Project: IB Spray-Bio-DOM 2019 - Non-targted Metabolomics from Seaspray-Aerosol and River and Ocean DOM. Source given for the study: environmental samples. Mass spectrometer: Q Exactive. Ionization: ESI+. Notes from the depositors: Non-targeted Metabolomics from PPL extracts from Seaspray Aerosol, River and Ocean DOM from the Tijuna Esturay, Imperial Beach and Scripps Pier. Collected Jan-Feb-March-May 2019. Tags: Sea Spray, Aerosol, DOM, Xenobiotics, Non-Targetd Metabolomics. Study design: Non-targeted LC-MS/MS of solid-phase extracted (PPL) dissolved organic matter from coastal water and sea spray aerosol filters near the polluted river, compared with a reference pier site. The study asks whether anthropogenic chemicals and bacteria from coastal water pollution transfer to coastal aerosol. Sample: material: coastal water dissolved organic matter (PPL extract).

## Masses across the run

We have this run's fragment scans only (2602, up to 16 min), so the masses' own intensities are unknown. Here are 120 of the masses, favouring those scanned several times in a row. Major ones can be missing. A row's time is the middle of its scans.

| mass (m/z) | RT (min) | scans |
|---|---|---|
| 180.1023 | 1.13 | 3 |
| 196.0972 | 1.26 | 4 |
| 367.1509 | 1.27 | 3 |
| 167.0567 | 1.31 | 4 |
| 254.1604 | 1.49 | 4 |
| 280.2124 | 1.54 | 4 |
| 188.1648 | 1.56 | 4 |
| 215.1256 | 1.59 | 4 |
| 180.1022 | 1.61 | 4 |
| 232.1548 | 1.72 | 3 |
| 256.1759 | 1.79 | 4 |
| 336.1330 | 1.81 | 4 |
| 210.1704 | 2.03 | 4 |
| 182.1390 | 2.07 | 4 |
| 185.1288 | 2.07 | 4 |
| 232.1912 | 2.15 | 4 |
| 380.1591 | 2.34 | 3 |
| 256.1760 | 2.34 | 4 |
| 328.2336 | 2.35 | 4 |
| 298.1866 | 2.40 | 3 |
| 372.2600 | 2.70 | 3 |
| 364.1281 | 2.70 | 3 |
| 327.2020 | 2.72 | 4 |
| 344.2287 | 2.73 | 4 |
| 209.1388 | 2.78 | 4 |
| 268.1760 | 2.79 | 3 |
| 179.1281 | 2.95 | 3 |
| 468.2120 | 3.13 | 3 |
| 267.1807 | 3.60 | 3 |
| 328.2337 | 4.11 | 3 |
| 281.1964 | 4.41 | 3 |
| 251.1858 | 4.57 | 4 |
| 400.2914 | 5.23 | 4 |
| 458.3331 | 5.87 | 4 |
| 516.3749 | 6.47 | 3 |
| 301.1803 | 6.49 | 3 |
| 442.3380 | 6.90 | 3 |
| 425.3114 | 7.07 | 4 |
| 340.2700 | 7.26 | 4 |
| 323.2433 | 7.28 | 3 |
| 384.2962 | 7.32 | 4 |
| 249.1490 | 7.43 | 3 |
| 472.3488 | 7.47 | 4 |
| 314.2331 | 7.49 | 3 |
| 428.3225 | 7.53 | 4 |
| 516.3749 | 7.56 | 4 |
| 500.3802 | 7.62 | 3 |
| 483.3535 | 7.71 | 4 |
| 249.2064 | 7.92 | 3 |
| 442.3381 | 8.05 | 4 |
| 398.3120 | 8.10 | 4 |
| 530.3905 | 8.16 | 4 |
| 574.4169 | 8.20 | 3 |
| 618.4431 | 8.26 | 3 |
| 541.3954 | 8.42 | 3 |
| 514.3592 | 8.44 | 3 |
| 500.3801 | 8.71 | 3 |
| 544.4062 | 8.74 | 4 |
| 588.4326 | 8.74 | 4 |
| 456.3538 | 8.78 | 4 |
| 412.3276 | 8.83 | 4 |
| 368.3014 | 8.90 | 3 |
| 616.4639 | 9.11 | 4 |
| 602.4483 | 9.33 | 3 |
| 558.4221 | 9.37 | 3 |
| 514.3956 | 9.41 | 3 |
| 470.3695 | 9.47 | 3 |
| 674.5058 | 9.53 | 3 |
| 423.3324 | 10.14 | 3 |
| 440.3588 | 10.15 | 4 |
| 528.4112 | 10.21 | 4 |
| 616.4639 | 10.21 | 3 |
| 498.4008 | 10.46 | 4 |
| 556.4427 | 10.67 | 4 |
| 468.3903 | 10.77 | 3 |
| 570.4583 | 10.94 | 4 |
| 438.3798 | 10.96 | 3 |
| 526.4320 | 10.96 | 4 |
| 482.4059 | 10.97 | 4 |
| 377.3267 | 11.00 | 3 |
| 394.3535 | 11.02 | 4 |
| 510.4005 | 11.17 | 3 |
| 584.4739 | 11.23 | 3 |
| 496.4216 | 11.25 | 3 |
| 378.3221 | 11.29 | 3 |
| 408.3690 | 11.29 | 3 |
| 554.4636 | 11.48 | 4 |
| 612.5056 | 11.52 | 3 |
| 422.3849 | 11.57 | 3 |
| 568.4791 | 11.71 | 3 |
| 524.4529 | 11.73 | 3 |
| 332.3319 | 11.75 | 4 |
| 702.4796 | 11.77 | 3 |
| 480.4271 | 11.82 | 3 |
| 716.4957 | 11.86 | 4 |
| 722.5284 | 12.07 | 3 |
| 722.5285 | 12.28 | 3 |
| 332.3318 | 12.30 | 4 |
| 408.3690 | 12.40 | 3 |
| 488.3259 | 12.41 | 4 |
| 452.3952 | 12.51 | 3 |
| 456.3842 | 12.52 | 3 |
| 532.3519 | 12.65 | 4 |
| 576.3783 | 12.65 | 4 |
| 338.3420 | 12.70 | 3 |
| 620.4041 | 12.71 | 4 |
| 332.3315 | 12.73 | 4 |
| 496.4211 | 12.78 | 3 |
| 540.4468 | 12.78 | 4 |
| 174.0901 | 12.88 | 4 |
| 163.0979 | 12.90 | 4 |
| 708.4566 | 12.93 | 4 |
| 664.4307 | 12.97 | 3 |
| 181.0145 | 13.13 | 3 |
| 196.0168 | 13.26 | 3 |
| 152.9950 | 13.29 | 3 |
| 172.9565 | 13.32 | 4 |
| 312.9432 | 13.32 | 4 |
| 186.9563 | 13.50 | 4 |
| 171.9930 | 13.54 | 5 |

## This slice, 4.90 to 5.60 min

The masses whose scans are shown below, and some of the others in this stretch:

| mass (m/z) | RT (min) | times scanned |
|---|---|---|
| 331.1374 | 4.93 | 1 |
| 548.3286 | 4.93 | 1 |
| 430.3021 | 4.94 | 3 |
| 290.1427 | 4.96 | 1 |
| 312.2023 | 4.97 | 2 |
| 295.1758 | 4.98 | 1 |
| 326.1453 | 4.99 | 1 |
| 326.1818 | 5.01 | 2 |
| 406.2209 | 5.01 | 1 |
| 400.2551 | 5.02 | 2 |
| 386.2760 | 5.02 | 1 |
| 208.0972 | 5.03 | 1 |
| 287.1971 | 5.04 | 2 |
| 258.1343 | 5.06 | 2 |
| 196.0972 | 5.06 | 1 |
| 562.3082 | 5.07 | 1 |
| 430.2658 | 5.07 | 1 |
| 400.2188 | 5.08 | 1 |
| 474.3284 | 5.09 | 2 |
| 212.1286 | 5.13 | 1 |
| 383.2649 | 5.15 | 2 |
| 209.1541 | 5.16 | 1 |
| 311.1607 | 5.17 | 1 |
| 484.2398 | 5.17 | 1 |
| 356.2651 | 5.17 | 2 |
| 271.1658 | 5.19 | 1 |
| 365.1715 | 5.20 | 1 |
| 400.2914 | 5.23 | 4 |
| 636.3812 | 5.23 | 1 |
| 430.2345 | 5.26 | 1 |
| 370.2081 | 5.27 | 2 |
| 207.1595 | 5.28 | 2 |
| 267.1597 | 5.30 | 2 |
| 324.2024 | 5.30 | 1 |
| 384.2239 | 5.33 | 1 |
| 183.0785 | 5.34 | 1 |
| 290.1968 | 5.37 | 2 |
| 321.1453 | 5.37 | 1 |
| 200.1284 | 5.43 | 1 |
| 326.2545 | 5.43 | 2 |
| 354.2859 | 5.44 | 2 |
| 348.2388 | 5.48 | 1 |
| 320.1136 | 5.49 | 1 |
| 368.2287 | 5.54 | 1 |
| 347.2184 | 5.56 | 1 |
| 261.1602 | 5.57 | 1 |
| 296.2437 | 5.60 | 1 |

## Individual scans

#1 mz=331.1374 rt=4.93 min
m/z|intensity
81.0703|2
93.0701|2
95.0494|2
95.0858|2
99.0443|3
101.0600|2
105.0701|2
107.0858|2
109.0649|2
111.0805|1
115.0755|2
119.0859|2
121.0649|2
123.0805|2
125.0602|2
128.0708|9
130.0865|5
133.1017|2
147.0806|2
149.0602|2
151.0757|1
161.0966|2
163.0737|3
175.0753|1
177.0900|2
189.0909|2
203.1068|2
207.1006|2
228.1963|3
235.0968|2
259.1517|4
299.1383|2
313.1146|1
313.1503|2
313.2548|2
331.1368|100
Ion formula probably C13H24NaO8+. This ion alone may not settle the call.
Annotated peaks: 81.0703 C6H9+; 93.0701 C7H9+; 95.0494 C6H7O+; 95.0858 C7H11+; 99.0443 C5H7O2+; 101.0600 C5H9O2+; 105.0701 C8H9+; 107.0858 C8H11+; 109.0649 C7H9O+; 111.0805 C7H11O+; 115.0755 C6H11O2+; 119.0859 C9H11+; 121.0649 C8H9O+; 123.0805 C8H11O+; 125.0602 C7H9O2+; 147.0806 C10H11O+; 149.0602 C9H9O2+; 151.0757 C9H11O2+; 161.0966 C11H13O+; 163.0737 C8H12NaO2+; 175.0753 C11H11O2+; 189.0909 C12H13O2+; 235.0968 C13H15O4+; 259.1517 C11H24NaO5+ (C2O3 lost); 331.1368 C13H24NaO8+ precursor

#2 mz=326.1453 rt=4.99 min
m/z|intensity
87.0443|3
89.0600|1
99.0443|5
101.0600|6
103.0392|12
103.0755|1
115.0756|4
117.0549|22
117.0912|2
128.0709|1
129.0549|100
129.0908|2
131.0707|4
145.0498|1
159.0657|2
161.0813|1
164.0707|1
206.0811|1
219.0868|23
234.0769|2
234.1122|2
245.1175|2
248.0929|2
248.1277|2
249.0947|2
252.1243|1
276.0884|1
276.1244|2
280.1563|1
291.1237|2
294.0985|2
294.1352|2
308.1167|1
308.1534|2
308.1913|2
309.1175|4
Ion C12H24NO9+, likely [M+NH4]+ of C12H20O9; structure open.
Annotated peaks: 99.0443 C5H7O2+; 101.0600 C5H9O2+; 103.0392 C4H7O3+; 115.0756 C6H11O2+; 117.0549 C5H9O3+; 129.0549 C6H9O3+; 219.0868 C9H15O6+
Chance of each structure for C12H20O9 [M+NH4]+: methyl 2-[2,3-bis(2-methoxy-2-oxoethoxy)propoxy]acetate, COC(=O)COCC(COCC(=O)OC)OCC(=O)OC (31%); 2,3-bis(acetyloxymethoxy)propoxymethyl acetate, CC(=O)OCOCC(COCOC(C)=O)OCOC(C)=O (6%); 2,3-bis(2-hydroxypropanoyloxy)propyl 2-hydroxypropanoate, CC(O)C(=O)OCC(COC(=O)C(C)O)OC(=O)C(C)O (4%); something else (59%)

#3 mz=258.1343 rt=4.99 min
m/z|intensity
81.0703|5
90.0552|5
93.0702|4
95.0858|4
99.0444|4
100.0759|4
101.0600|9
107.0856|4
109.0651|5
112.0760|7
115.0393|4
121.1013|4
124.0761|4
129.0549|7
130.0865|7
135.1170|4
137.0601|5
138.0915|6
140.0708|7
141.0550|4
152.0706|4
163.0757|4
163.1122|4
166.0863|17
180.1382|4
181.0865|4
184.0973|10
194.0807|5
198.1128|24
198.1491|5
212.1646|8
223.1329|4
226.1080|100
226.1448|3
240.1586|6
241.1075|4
The ion is C12H20NO5+.
Annotated peaks: 81.0703 C6H9+; 90.0552 C3H8NO2+; 99.0444 C5H7O2+; 100.0759 C5H10NO+; 101.0600 C5H9O2+; 109.0651 C7H9O+; 112.0760 C6H10NO+; 115.0393 C5H7O3+; 129.0549 C6H9O3+; 130.0865 C6H12NO2+; 135.1170 C10H15+; 137.0601 C8H9O2+; 138.0915 C8H12NO+; 140.0708 C7H10NO2+; 163.0757 C10H11O2+; 163.1122 C11H15O+ (CH5NO4 lost); 166.0863 C9H12NO2+ (C3H8O3 lost); 180.1382 C11H18NO+ (CH2O4 lost); 181.0865 C10H13O3+ (C2H7NO2 lost); 184.0973 C9H14NO3+ (C3H6O2 lost); 194.0807 C10H12NO3+; 198.1128 C10H16NO3+ (C2H4O2 lost); 226.1080 C11H16NO4+ (CH4O lost)

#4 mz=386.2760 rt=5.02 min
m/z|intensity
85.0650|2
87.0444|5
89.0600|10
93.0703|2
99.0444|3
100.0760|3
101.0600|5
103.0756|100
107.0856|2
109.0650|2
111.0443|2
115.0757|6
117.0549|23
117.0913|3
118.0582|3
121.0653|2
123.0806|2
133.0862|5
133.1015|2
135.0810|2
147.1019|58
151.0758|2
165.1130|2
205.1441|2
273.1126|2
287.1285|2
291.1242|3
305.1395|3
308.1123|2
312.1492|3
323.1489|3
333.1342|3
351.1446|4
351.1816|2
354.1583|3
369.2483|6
[M+NH4]+ of C17H36O8; a weak lead is 1,3-bis[2-[2-(2-methoxyethoxy)ethoxy]ethoxy]propane, COCCOCCOCCOCCCOCCOCCOCCOC or something close to it.
Annotated peaks: 87.0444 C4H7O2+; 89.0600 C4H9O2+; 101.0600 C5H9O2+; 103.0756 C5H11O2+; 115.0757 C6H11O2+; 117.0549 C5H9O3+; 147.1019 C7H15O3+; 369.2483 C17H37O8+ (NH3 lost)
Chance of each structure for C17H36O8 [M+NH4]+: 1,3-bis[2-[2-(2-methoxyethoxy)ethoxy]ethoxy]propane, COCCOCCOCCOCCCOCCOCCOCCOC (7%); CCOCCOCCOCCOCCOCCOCCOCCOC (7%); something else (86%)

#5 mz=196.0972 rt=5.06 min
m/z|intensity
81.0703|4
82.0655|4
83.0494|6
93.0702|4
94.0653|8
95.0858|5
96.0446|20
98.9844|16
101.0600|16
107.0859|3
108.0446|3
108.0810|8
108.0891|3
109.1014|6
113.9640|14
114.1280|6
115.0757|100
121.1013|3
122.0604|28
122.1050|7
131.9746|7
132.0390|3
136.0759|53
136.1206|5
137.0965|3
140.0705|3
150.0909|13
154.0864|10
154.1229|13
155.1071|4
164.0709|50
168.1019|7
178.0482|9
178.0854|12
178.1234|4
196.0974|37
The ion is C10H14NO3+.
Annotated peaks: 83.0494 C5H7O+; 94.0653 C6H8N+; 95.0858 C7H11+; 96.0446 C5H6NO+; 101.0600 C5H9O2+ (C5H5NO lost); 108.0810 C7H10N+ (C3H4O3 lost); 109.1014 C8H13+ (C2HNO3 lost); 115.0757 C6H11O2+ (C4H3NO lost); 122.0604 C7H8NO+ (C3H6O2 lost); 136.0759 C8H10NO+ (C2H4O2 lost); 150.0909 C9H12NO+ (CH2O2 lost); 154.0864 C8H12NO2+ (C2H2O lost); 164.0709 C9H10NO2+ (CH4O lost); 168.1019 C9H14NO2+ (CO lost); 196.0974 C10H14NO3+ precursor

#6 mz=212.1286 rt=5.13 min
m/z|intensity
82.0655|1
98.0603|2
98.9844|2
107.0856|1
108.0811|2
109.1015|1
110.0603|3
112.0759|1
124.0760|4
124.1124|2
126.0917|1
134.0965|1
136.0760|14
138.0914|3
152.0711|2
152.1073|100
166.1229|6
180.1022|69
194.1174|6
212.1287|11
The ion is C11H18NO3+.
Annotated peaks: 136.0760 C8H10NO+ (C3H8O2 lost); 152.1073 C9H14NO+ (C2H4O2 lost); 166.1229 C10H16NO+ (CH2O2 lost); 180.1022 C10H14NO2+ (CH4O lost); 194.1174 C11H16NO2+ (H2O lost); 212.1287 C11H18NO3+ precursor

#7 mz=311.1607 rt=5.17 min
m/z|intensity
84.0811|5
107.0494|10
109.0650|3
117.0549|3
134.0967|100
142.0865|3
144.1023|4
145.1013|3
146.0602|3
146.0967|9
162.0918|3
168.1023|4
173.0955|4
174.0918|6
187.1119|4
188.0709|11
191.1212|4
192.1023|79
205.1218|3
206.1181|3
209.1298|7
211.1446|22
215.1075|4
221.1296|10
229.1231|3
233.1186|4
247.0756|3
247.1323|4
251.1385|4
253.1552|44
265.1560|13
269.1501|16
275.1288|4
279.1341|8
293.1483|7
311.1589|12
Ion formula probably C15H23N2O5+.
Annotated peaks: 84.0811 C5H10N+; 107.0494 C7H7O+; 134.0967 C9H12N+; 146.0967 C10H12N+; 174.0918 C11H12NO+; 187.1119 C13H15O+; 192.1023 C11H14NO2+; 209.1298 C11H17N2O2+; 211.1446 C11H19N2O2+; 221.1296 C12H17N2O2+ (C3H6O3 lost); 253.1552 C13H21N2O3+ (C2H2O2 lost); 265.1560 C14H21N2O3+ (CH2O2 lost); 269.1501 C13H21N2O4+ (C2H2O lost); 279.1341 C14H19N2O4+ (CH4O lost); 311.1589 C15H23N2O5+ precursor

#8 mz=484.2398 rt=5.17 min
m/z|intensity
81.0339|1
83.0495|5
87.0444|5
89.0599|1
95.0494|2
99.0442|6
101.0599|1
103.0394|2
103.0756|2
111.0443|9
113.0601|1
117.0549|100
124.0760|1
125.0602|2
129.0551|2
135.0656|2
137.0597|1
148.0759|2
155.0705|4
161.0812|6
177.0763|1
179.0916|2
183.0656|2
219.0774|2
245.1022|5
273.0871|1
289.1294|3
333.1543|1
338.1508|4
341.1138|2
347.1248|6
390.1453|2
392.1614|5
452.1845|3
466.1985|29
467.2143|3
Ion C20H38NO12+, likely [M+NH4]+ of C20H34O12; structure open. Class: Carboxylic acids and derivatives.
Annotated peaks: 83.0495 C5H7O+; 87.0444 C4H7O2+; 99.0442 C5H7O2+; 111.0443 C6H7O2+; 117.0549 C5H9O3+; 155.0705 C8H11O3+; 161.0812 C7H13O4+; 245.1022 C11H17O6+

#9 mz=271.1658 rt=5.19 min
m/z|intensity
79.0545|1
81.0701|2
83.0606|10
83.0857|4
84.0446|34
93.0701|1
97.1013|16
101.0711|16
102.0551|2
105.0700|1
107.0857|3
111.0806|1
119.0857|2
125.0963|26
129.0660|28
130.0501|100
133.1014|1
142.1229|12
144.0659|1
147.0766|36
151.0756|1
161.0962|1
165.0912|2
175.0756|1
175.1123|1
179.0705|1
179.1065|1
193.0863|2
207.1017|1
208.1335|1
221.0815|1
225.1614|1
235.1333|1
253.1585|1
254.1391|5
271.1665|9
Ion C13H23N2O4+, likely [M+H]+ of C13H22N2O4; structure open. Class: Carboxylic acids and derivatives.
Annotated peaks: 83.0606 C4H7N2+; 83.0857 C6H11+; 84.0446 C4H6NO+; 97.1013 C7H13+; 101.0711 C4H9N2O+; 125.0963 C8H13O+; 129.0660 C5H9N2O2+; 130.0501 C5H8NO3+; 142.1229 C8H16NO+; 147.0766 C5H11N2O3+; 254.1391 C13H20NO4+ (NH3 lost); 271.1665 C13H23N2O4+ precursor

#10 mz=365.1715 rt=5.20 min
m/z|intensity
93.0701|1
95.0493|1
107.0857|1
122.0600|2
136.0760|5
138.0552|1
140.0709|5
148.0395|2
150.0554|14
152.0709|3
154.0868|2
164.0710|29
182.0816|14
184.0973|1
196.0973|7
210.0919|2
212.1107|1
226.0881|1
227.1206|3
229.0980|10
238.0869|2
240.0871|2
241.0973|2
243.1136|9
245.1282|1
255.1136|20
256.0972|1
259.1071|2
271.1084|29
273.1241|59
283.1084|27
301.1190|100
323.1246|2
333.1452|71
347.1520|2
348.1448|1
Ion C18H25N2O6+, likely [M+H]+ of C18H24N2O6; structure open.
Annotated peaks: 136.0760 C8H10NO+; 140.0709 C7H10NO2+; 150.0554 C8H8NO2+; 164.0710 C9H10NO2+; 182.0816 C9H12NO3+; 196.0973 C10H14NO3+; 229.0980 C13H13N2O2+; 243.1136 C14H15N2O2+; 255.1136 C15H15N2O2+; 271.1084 C15H15N2O3+; 273.1241 C15H17N2O3+ (C3H8O3 lost); 283.1084 C16H15N2O3+; 301.1190 C16H17N2O4+; 333.1452 C17H21N2O5+ (CH4O lost)

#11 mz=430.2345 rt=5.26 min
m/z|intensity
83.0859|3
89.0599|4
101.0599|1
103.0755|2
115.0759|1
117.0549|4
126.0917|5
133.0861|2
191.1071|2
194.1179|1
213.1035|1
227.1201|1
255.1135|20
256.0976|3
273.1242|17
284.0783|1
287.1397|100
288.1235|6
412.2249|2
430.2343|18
The ion is C23H32N3O5+.
Annotated peaks: 117.0549 C5H9O3+; 126.0917 C7H12NO+; 255.1135 C15H15N2O2+; 273.1242 C15H17N2O3+; 287.1397 C16H19N2O3+; 288.1235 C16H18NO4+; 430.2343 C23H32N3O5+ precursor

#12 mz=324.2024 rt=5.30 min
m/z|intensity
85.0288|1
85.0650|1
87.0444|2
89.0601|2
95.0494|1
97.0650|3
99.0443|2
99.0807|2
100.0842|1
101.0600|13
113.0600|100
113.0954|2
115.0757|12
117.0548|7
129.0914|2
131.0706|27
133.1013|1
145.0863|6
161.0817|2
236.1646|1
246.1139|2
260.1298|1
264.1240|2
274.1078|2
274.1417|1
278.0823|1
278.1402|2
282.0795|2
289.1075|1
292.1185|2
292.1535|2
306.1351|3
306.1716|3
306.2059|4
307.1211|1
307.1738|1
Ion C14H30NO7+, likely [M+NH4]+ of C14H26O7; structure open.
Annotated peaks: 101.0600 C5H9O2+; 113.0600 C6H9O2+; 115.0757 C6H11O2+; 117.0548 C5H9O3+; 131.0706 C6H11O3+; 145.0863 C7H13O3+

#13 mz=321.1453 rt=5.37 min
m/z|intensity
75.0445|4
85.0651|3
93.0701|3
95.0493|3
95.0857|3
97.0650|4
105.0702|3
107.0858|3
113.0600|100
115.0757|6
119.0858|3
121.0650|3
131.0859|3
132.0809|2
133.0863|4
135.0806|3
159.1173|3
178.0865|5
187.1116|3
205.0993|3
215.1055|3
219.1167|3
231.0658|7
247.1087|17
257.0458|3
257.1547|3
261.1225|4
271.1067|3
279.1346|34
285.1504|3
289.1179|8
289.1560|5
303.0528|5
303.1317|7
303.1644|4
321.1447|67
Ion formula probably C16H21N2O5+.
Annotated peaks: 97.0650 C6H9O+; 113.0600 C6H9O2+; 115.0757 C6H11O2+; 178.0865 C10H12NO2+; 231.0658 C13H11O4+ (C3H10N2O lost); 247.1087 C13H15N2O3+ (C3H6O2 lost); 279.1346 C14H19N2O4+ (C2H2O lost); 289.1179 C15H17N2O4+ (CH4O lost); 321.1447 C16H21N2O5+ precursor

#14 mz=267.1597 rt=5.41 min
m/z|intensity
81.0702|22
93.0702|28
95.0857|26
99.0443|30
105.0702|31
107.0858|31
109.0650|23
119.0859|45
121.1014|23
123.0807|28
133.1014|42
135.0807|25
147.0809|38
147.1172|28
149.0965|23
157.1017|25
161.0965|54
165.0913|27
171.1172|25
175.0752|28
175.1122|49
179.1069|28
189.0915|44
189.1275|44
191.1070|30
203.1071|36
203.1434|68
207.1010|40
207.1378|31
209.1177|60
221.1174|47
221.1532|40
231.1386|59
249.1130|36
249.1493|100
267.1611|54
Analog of parthenolide (C=C1C(=O)OC2C1CCC(C)=CCCC1(C)OC21); mass difference +18.0106, +H2O. That gives C15H23O4+. Treat the relationship as a lead only.
Annotated peaks: 81.0702 C6H9+; 93.0702 C7H9+; 95.0857 C7H11+; 105.0702 C8H9+; 107.0858 C8H11+; 109.0650 C7H9O+; 119.0859 C9H11+; 121.1014 C9H13+; 123.0807 C8H11O+; 135.0807 C9H11O+; 147.0809 C10H11O+; 147.1172 C11H15+; 149.0965 C10H13O+; 157.1017 C12H13+; 161.0965 C11H13O+; 165.0913 C10H13O2+; 171.1172 C13H15+; 175.1122 C12H15O+ (C3H8O3 lost); 179.1069 C11H15O2+ (C4H8O2 lost); 189.0915 C12H13O2+; 189.1275 C13H17O+ (C2H6O3 lost); 191.1070 C12H15O2+ (C3H8O2 lost); 203.1071 C13H15O2+; 203.1434 C14H19O+ (CH2O2 + H2O lost); 207.1010 C12H15O3+ (C3H8O lost); 207.1378 C13H19O2+ (C2H4O2 lost); 209.1177 C12H17O3+ (C3H6O lost); 221.1174 C13H17O3+ (C2H6O lost); 221.1532 C14H21O2+ (CH2O2 lost); 231.1386 C15H19O2+ (2 H2O lost); 249.1493 C15H21O3+ (H2O lost); 267.1611 C15H23O4+ precursor

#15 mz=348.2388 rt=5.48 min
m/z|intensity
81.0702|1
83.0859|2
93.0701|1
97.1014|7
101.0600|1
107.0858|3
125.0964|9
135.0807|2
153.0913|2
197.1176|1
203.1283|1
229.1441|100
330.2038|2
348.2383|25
Ion formula probably C17H34NO6+. This ion alone may not settle the call.
Annotated peaks: 97.1014 C7H13+; 125.0964 C8H13O+; 229.1441 C12H21O4+; 348.2383 C17H34NO6+ precursor

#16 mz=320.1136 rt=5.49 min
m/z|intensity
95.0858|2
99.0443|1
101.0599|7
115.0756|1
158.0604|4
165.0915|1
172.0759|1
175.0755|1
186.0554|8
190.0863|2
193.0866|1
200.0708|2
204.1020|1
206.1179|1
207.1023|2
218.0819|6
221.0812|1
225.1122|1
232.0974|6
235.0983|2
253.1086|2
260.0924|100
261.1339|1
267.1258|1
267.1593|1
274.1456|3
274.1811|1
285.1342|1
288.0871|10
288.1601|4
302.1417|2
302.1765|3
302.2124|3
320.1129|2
Ion C16H18NO6+, likely [M+H]+ of C16H17NO6; structure open.
Annotated peaks: 101.0599 C5H9O2+; 158.0604 C10H8NO+; 186.0554 C11H8NO2+; 218.0819 C12H12NO3+; 232.0974 C13H14NO3+ (C3H4O3 lost); 260.0924 C14H14NO4+ (C2H4O2 lost); 288.0871 C15H14NO5+ (CH4O lost); 320.1129 C16H18NO6+ precursor

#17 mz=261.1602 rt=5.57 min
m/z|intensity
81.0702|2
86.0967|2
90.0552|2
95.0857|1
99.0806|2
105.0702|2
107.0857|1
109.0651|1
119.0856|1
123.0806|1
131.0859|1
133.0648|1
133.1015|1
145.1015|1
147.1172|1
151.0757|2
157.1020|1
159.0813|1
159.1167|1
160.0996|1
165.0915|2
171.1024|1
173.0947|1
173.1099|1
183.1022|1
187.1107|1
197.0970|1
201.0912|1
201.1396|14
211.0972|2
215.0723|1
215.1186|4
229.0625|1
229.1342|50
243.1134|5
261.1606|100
Ion C15H21N2O2+, likely [M+H]+ of C15H20N2O2; structure open.
Annotated peaks: 90.0552 C3H8NO2+; 99.0806 C6H11O+; 151.0757 C9H11O2+; 201.1396 C13H17N2+ (C2H4O2 lost); 215.1186 C13H15N2O+ (C2H6O lost); 229.1342 C14H17N2O+ (CH4O lost); 261.1606 C15H21N2O2+ precursor
Chance of each structure for C15H20N2O2 [M+H]+: COC1(OC)CCCN2CC(c3ccccc3)N=C21 (14%); something else (86%)

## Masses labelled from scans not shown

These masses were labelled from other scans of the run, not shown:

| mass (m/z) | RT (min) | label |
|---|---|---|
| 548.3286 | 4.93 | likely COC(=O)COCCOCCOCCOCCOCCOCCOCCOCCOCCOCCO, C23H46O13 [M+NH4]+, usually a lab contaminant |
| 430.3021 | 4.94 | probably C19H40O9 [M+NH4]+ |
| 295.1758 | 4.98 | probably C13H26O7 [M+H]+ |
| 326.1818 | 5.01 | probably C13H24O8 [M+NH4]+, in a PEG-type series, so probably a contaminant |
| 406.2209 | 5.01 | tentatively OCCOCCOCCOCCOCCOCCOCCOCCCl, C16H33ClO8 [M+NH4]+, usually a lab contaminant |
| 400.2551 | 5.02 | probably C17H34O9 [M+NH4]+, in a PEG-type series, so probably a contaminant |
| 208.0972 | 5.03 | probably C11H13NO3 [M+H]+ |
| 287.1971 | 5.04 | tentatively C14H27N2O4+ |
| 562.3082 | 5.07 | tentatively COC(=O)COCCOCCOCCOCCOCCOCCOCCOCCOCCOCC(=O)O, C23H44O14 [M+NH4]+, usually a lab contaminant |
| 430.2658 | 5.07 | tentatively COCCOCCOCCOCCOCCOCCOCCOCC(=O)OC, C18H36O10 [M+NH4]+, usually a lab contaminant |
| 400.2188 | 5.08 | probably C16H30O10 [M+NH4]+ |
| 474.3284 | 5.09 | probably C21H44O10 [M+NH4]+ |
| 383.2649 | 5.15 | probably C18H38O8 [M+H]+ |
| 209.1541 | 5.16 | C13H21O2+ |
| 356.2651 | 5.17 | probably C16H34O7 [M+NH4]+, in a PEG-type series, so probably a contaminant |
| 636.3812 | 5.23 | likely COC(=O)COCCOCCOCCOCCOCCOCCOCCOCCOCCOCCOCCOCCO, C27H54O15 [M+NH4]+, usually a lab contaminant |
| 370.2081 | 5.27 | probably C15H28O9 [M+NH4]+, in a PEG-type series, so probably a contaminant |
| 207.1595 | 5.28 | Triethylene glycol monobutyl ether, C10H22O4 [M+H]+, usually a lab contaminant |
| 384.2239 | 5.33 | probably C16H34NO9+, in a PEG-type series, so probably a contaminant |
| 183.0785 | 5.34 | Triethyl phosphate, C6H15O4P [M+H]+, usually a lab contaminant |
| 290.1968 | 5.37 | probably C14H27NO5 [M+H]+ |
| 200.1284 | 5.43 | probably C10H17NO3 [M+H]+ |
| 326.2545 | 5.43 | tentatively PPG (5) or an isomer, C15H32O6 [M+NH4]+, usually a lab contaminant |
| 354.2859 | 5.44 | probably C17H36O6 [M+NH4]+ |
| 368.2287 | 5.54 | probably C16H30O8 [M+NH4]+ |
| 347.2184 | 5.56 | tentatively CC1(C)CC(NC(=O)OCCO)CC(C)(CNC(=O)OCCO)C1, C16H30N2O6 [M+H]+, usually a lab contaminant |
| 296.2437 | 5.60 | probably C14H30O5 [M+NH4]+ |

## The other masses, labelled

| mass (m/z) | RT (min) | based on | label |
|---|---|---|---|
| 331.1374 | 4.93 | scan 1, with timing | probably [M+Na]+ of the molecule that gives 326.1818 (C13H24O8), in a PEG-type series, so probably a contaminant |
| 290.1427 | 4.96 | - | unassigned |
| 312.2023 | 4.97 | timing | probably [M+NH4]+ of the molecule that gives 295.1758 (C13H26O7) |
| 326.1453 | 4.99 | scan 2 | probably C12H20O9 [M+NH4]+ |
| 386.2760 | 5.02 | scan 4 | tentatively 1,3-bis[2-[2-(2-methoxyethoxy)ethoxy]ethoxy]propane or an isomer, C17H36O8 [M+NH4]+, usually a lab contaminant |
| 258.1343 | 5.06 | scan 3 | C12H20NO5+ |
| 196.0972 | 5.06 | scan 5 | C10H14NO3+ |
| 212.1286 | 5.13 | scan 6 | C11H18NO3+ |
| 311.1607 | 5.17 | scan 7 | tentatively C15H23N2O5+ |
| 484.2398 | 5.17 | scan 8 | probably C20H34O12 [M+NH4]+ |
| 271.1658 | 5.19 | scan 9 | probably C13H22N2O4 [M+H]+ |
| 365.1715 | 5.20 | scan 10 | probably C18H24N2O6 [M+H]+ |
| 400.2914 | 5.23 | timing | probably [M+NH4]+ of the molecule that gives 383.2649 (C18H38O8) |
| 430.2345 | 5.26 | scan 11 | C23H32N3O5+ |
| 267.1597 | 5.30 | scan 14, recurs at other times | C15H23O4+ (perhaps background, or a peak's tail) |
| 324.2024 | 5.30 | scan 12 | probably C14H26O7 [M+NH4]+ |
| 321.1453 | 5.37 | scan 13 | tentatively C16H21N2O5+ |
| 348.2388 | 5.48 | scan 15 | tentatively C17H34NO6+ |
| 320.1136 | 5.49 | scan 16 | probably C16H17NO6 [M+H]+ |
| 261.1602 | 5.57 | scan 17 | probably C15H20N2O2 [M+H]+ |

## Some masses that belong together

- At 4.98 min, 2 masses probably come from one molecule, C13H26O7: 295.1758 [M+H]+ and 312.2023 [M+NH4]+.
- At 5.01 min, 2 masses probably come from one molecule, C13H24O8, in a PEG-type series, so probably a contaminant: 326.1818 [M+NH4]+ and 331.1374 [M+Na]+.
- At 5.15 min, 2 masses probably come from one molecule, C18H38O8: 383.2649 [M+H]+ and 400.2914 [M+NH4]+.